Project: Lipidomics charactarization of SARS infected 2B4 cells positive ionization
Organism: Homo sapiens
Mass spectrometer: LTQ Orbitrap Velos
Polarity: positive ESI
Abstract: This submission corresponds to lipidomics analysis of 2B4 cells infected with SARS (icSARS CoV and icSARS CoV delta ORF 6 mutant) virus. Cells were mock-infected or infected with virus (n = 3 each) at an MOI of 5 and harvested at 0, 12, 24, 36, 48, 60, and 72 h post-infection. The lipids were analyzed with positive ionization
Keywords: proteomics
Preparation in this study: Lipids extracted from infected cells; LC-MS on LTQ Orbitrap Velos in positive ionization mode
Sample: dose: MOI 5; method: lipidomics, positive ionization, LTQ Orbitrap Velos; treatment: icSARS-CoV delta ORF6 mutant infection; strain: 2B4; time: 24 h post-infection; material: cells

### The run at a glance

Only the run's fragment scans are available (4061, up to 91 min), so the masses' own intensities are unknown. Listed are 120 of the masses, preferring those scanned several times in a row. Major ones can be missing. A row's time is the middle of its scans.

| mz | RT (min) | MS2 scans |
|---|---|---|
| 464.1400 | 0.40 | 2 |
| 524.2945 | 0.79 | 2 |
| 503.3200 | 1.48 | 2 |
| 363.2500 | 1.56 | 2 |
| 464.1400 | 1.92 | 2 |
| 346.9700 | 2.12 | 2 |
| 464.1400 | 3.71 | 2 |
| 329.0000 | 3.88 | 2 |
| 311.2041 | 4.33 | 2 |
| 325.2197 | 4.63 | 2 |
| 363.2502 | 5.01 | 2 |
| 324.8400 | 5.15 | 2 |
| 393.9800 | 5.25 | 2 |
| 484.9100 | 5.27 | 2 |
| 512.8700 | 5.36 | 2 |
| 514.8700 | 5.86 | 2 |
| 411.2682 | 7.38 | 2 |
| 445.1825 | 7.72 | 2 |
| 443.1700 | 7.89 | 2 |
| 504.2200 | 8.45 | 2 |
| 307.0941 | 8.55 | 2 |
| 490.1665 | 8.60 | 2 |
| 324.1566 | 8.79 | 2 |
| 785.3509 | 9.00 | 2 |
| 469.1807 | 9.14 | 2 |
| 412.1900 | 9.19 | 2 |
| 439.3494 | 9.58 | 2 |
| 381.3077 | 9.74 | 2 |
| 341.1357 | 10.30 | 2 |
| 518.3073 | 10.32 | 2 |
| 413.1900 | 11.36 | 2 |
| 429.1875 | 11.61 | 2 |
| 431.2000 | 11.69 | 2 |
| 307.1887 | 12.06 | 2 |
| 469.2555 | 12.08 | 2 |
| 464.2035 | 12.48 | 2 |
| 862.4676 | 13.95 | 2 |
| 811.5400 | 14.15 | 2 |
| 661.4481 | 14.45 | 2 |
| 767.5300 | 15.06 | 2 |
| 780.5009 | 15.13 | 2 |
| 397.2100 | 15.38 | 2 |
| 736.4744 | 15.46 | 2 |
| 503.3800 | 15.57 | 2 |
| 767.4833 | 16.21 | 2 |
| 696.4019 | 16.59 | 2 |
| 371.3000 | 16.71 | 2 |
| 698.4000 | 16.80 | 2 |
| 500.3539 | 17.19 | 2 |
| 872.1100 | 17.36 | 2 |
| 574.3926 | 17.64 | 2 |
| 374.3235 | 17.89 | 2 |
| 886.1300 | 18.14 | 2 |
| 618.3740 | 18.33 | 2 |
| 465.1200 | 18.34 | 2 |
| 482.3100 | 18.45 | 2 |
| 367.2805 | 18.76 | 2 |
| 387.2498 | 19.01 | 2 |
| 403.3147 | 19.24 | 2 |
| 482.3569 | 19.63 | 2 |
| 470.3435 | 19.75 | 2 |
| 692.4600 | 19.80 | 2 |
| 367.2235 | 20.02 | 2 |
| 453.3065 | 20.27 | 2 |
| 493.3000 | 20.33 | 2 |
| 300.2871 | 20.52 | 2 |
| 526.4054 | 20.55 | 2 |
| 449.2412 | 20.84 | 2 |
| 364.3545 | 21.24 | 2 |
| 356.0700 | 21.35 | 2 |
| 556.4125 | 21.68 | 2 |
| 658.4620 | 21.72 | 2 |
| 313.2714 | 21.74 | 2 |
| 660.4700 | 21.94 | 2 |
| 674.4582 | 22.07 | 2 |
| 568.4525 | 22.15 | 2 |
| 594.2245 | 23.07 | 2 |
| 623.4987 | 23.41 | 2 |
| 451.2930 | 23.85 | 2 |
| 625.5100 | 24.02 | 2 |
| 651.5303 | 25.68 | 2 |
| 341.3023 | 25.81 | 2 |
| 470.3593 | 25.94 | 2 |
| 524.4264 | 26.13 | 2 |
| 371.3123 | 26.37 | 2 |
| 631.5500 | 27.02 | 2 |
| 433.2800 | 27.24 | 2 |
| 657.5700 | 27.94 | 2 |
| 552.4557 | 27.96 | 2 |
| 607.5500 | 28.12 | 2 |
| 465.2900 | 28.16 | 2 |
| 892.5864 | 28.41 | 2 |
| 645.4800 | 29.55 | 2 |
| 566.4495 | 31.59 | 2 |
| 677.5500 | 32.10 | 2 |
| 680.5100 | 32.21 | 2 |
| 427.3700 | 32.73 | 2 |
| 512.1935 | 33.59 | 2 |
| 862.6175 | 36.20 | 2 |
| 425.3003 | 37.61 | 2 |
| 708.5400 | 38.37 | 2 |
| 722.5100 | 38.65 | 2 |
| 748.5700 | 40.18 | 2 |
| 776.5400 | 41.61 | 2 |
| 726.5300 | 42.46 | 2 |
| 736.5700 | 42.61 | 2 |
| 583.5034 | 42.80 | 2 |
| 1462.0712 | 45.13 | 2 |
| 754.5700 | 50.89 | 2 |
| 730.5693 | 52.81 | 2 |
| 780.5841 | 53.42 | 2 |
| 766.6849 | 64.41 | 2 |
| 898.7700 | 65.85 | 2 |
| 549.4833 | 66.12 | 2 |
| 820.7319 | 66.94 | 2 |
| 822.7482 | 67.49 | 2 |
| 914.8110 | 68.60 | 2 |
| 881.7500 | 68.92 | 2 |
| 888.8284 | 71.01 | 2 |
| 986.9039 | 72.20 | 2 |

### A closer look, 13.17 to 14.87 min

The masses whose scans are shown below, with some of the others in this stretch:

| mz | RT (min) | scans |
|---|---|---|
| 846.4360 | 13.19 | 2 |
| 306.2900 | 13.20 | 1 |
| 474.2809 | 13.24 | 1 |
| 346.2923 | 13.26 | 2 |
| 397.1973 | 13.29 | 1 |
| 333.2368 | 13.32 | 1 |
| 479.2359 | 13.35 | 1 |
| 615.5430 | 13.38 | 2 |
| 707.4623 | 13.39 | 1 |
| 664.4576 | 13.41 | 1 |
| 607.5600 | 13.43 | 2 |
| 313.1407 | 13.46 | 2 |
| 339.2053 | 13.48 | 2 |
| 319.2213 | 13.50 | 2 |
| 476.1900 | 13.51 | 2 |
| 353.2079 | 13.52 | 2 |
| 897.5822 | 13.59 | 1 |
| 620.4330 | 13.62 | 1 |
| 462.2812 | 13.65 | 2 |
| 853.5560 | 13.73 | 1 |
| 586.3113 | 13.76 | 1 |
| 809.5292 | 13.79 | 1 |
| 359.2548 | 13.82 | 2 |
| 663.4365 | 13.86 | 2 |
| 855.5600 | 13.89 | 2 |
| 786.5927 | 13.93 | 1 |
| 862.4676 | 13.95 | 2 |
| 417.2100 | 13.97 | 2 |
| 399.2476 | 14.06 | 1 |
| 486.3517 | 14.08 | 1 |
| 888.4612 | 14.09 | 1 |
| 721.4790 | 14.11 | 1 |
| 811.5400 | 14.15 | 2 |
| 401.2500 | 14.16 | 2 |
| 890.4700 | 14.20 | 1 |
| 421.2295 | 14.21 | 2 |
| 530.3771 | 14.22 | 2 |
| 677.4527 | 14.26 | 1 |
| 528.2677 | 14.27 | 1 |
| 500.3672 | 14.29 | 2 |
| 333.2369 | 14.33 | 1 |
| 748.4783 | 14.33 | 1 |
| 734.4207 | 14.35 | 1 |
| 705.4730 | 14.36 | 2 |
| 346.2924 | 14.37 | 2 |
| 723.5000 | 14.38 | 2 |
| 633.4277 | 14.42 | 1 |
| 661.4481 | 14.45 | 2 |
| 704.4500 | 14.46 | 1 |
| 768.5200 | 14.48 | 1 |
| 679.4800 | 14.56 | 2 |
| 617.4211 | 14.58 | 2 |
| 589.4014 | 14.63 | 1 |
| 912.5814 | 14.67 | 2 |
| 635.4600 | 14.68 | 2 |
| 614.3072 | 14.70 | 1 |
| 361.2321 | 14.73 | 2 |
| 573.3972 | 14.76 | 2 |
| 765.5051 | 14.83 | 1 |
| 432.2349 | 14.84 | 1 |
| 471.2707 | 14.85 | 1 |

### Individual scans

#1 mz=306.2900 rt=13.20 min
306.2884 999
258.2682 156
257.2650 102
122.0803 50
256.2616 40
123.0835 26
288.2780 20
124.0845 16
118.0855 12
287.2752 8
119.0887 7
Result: No confident match or formula.

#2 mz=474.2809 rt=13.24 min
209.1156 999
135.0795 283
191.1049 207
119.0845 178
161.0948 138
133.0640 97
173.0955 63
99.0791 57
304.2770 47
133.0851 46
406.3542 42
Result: Ion C27H40NO6+, likely [M+NH4]+ of C27H36O6; structure open. Class: Benzene and substituted derivatives.

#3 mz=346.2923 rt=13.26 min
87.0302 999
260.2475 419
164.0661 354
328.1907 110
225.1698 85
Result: The ion is C19H40NO4+. This scan alone may not settle the call.
Ranked candidates for C19H39NO4 [M+H]+:
CCCCCCCCCCCCC[N+](CCO)(CCO)CC(=O)[O-] (in silico) 0.12
something else 0.88

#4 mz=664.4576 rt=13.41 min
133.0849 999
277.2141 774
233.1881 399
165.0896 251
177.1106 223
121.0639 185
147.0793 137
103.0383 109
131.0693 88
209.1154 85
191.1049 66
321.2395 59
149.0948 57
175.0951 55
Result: Ion C34H66NO11+, likely [M+NH4]+ of C34H62O11; structure open. Class: Benzene and substituted derivatives.
Ranked candidates for C34H62O11 [M+NH4]+:
Oxtoxynol-10, CC(C)(C)CC(C)(C)c1ccc(OCCOCCOCCOCCOCCOCCOCCOCCOCCOCCO)cc1 0.47
CCCCCCCCc1ccc(OCCOCCOCCOCCOCCOCCOCCOCCOCCOCCO)cc1 0.09
CCCCCC(C)(C)c1ccc(OCCOCCOCCOCCOCCOCCOCCOCCOCCOCCO)cc1 0.03
something else 0.41

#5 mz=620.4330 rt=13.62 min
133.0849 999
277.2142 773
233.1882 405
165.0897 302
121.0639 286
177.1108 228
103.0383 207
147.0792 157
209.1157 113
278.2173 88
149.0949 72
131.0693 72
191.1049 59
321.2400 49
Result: Ion C32H62NO10+, likely [M+NH4]+ of C32H58O10; structure open. Class: Benzene and substituted derivatives.
Ranked candidates for C32H58O10 [M+NH4]+:
Igepal CA, CC(C)(C)CC(C)(C)c1ccc(OCCOCCOCCOCCOCCOCCOCCOCCOCCO)cc1 0.44
CCCCCCCCc1ccc(OCCOCCOCCOCCOCCOCCOCCOCCOCCO)cc1 0.14
something else 0.42

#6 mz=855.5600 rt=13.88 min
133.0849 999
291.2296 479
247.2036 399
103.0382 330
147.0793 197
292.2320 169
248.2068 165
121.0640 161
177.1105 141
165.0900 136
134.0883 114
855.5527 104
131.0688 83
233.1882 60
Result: By mass alone: 165.0900 C10H13O2+, 133.0849 C6H13O3+, 121.0640 C8H9O+, 103.0382 C4H7O3+.

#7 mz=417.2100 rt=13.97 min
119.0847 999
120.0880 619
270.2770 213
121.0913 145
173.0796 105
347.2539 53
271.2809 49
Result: By mass alone: 173.0796 C8H13O4+, 119.0847 C9H11+. Ranked ion formulas (unconfirmed): C21H29N4O5+, score 0.21.

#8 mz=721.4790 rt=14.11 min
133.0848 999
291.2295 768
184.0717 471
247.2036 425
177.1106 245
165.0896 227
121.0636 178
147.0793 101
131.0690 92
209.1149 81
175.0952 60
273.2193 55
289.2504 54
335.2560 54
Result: By mass alone: 133.0848 C6H13O3+, 131.0690 C6H11O3+, 121.0636 C8H9O+.

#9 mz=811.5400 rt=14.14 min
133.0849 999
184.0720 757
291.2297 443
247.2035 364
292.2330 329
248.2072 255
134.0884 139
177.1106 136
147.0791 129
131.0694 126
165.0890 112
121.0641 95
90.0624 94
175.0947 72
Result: By mass alone: 133.0849 C6H13O3+, 131.0694 C6H11O3+, 121.0641 C8H9O+.

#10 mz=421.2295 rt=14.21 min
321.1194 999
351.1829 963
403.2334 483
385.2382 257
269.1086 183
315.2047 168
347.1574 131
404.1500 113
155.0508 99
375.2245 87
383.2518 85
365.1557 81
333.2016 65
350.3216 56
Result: The ion is C18H39NaO7P+. This scan alone may not settle the call.

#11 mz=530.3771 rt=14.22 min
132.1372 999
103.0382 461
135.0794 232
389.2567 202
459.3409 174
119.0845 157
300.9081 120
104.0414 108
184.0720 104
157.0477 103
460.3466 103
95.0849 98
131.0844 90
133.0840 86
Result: By mass alone: 135.0794 C9H11O+, 132.1372 C7H18NO+, 119.0845 C9H11+, 103.0382 C4H7O3+, 95.0849 C7H11+.

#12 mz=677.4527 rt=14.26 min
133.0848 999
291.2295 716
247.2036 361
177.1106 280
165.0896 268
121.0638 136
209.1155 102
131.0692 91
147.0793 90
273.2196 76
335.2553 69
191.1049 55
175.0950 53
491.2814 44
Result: By mass alone: 133.0848 C6H13O3+, 131.0692 C6H11O3+, 121.0638 C8H9O+. Ranked ion formulas (unconfirmed): C34H65N2O11+, score 0.33.

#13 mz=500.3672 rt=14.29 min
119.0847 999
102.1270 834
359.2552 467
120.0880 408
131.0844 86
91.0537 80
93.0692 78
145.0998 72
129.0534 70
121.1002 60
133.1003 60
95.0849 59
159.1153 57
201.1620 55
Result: By mass alone: 131.0844 C10H11+, 119.0847 C9H11+, 102.1270 C6H16N+, 93.0692 C7H9+, 91.0537 C7H7+.

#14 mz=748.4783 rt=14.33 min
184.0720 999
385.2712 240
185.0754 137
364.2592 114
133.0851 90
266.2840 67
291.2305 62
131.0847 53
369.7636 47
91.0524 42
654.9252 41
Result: By mass alone: 133.0851 C6H13O3+, 131.0847 C10H11+.

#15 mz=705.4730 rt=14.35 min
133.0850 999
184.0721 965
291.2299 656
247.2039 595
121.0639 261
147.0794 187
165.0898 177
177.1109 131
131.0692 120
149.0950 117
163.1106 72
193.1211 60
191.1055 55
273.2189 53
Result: By mass alone: 163.1106 C11H15O+, 149.0950 C10H13O+, 133.0850 C6H13O3+, 131.0692 C6H11O3+, 121.0639 C8H9O+.

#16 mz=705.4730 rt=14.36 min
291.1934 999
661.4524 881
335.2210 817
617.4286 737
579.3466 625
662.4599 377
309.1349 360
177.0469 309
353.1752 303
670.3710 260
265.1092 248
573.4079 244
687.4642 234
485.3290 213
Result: Precursor loses H2O to 687.4642. Tentative composition C37H69O12+. This scan alone may not settle the call.

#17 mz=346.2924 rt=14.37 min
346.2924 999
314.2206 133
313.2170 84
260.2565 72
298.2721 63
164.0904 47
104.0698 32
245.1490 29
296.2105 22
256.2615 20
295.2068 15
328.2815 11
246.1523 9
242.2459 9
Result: Tentative composition C19H40NO4+. This scan alone may not settle the call.

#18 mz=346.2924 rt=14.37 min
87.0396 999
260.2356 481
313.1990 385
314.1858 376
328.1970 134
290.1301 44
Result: Tentative composition C19H40NO4+. This scan alone may not settle the call. Some main peaks are unassigned, so the spectrum may be mixed.

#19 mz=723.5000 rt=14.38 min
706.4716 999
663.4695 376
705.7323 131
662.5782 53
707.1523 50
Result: Ranked ion formulas (unconfirmed): C42H67N4O6+, score 0.45.

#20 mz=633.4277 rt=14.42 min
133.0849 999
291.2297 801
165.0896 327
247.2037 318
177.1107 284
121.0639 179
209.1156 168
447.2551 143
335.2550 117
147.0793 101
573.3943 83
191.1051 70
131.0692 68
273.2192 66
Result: Tentative composition C32H61N2O10+.
Ranked candidates for C32H57NO10 [M+NH4]+:
CCCCCCCCCc1ccc(OCCOCCOCCOCCOCCOCCOCCOCCOC(N)=O)cc1 (in silico) 0.18
something else 0.82

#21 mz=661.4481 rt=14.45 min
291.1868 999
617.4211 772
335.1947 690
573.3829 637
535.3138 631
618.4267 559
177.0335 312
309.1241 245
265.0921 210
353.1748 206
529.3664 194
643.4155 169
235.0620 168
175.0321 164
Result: Tentative composition C35H65O11+. This scan alone may not settle the call. Some main peaks are unassigned, so the spectrum may be mixed.

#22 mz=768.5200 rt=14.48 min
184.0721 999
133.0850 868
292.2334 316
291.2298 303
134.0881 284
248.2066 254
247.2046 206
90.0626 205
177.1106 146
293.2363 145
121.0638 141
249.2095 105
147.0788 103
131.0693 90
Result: By mass alone: 133.0850 C6H13O3+, 131.0693 C6H11O3+, 121.0638 C8H9O+.

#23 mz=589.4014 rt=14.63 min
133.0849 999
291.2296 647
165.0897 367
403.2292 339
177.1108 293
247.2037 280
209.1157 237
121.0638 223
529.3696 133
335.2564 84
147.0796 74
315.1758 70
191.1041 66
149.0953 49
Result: Ion C30H57N2O9+, likely [M+NH4]+ of C30H53NO9; structure open.
Ranked candidates for C30H53NO9 [M+NH4]+:
CCCCCCCCCc1ccc(OCCOCCOCCOCCOCCOCCOCCOC(N)=O)cc1 (in silico) 0.11
something else 0.89

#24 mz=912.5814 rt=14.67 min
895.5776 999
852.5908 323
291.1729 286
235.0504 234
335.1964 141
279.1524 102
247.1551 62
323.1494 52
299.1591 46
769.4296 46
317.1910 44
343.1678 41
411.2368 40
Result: Tentative composition C45H86NO17+. This scan alone may not settle the call.

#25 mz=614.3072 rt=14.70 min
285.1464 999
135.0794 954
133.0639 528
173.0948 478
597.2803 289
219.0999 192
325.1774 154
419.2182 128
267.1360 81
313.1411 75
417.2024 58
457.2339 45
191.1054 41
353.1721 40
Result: Precursor loses NH3 to 597.2803. [M+NH4]+ of C37H40O7; a weak lead is CC(C)(c1ccc(OCC(O)COc2ccc(Cc3ccc(OCC4CO4)cc3)cc2)cc1)c1ccc(OCC2CO2)cc1 or something close to it.

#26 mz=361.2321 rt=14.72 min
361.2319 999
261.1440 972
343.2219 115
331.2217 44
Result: Precursor loses H2O to 343.2219. Ion C20H34NaO4+, likely [M+Na]+ of C20H34O4; structure open. Another ion of the same compound would help confirm this.

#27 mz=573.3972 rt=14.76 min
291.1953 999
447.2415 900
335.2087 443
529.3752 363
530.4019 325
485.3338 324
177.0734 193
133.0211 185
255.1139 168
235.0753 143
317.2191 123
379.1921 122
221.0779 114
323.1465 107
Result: Tentative composition C31H57O9+. This scan alone may not settle the call. Some main peaks are unassigned, so the spectrum may be mixed.

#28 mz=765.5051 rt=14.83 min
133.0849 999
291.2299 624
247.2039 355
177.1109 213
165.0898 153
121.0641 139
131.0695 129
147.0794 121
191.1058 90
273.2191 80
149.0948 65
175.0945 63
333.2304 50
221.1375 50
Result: Tentative composition C38H73N2O13+.

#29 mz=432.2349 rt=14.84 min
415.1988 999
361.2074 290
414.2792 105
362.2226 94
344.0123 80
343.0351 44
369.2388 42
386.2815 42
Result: Tentative composition C24H34NO6+. This scan alone may not settle the call.

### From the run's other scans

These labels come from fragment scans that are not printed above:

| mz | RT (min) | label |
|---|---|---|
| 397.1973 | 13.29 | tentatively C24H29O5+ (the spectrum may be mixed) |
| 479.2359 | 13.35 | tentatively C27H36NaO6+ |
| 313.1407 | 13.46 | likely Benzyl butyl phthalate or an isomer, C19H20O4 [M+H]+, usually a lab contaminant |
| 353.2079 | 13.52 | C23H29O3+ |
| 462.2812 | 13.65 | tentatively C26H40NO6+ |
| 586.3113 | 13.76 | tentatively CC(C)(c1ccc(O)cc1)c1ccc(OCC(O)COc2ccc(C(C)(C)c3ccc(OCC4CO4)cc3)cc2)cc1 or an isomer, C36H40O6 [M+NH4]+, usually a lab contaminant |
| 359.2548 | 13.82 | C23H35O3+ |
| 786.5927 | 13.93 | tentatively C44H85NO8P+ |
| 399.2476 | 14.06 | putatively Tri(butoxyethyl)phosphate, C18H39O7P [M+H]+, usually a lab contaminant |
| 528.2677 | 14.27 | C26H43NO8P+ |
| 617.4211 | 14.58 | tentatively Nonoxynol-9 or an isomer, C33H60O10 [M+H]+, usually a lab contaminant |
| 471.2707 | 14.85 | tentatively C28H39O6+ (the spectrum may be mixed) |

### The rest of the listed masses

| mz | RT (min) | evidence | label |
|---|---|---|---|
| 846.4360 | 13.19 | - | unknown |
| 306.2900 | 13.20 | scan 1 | unknown |
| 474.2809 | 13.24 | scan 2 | probably C27H36O6 [M+NH4]+ |
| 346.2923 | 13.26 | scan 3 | probably C19H40NO4+ |
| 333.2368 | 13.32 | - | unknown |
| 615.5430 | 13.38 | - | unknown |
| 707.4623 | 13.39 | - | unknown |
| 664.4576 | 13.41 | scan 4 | probably C34H62O11 [M+NH4]+ |
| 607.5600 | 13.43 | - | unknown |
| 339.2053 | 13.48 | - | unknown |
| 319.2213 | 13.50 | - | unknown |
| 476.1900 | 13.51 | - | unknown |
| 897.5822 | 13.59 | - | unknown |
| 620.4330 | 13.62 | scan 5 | probably C32H58O10 [M+NH4]+ |
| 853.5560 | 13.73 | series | probably an ethoxylated polymer, one of a series with steps of C2H4O |
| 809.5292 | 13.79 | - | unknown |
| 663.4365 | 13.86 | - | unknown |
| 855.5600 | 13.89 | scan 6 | unknown |
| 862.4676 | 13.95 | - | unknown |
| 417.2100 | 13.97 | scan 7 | unknown |
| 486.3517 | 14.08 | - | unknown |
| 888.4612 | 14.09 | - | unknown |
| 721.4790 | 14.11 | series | probably an ethoxylated polymer, one of a series with steps of C2H4O |
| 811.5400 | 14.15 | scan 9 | unknown |
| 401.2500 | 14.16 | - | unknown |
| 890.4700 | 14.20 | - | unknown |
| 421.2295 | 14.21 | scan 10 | probably C18H39NaO7P+ |
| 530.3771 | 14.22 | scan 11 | unknown |
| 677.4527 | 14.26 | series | probably an ethoxylated polymer, one of a series with steps of C2H4O |
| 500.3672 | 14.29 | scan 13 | unknown |
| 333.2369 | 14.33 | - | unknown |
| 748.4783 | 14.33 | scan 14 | unknown |
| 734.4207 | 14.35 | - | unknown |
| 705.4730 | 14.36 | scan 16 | tentatively C37H69O12+ |
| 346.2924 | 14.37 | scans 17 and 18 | tentatively C19H40NO4+ |
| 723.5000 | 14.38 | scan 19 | unknown |
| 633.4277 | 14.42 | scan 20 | tentatively C32H61N2O10+ |
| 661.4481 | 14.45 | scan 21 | tentatively C35H65O11+ (the spectrum may be mixed) |
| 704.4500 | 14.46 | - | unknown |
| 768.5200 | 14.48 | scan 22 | unknown |
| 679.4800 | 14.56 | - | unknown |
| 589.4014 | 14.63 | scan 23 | probably C30H53NO9 [M+NH4]+ |
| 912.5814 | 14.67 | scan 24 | tentatively C45H86NO17+, in a PEG-type series, so probably a contaminant |
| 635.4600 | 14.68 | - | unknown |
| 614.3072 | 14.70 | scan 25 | tentatively CC(C)(c1ccc(OCC(O)COc2ccc(Cc3ccc(OCC4CO4)cc3)cc2)cc1)c1ccc(OCC2CO2)cc1 or an isomer, C37H40O7 [M+NH4]+ |
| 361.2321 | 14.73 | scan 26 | probably C20H34O4 [M+Na]+ |
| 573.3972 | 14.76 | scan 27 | tentatively C31H57O9+ (the spectrum may be mixed) |
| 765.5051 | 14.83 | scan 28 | tentatively C38H73N2O13+ |
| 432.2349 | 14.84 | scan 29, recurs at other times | tentatively C24H34NO6+ (perhaps background, or a peak's tail) |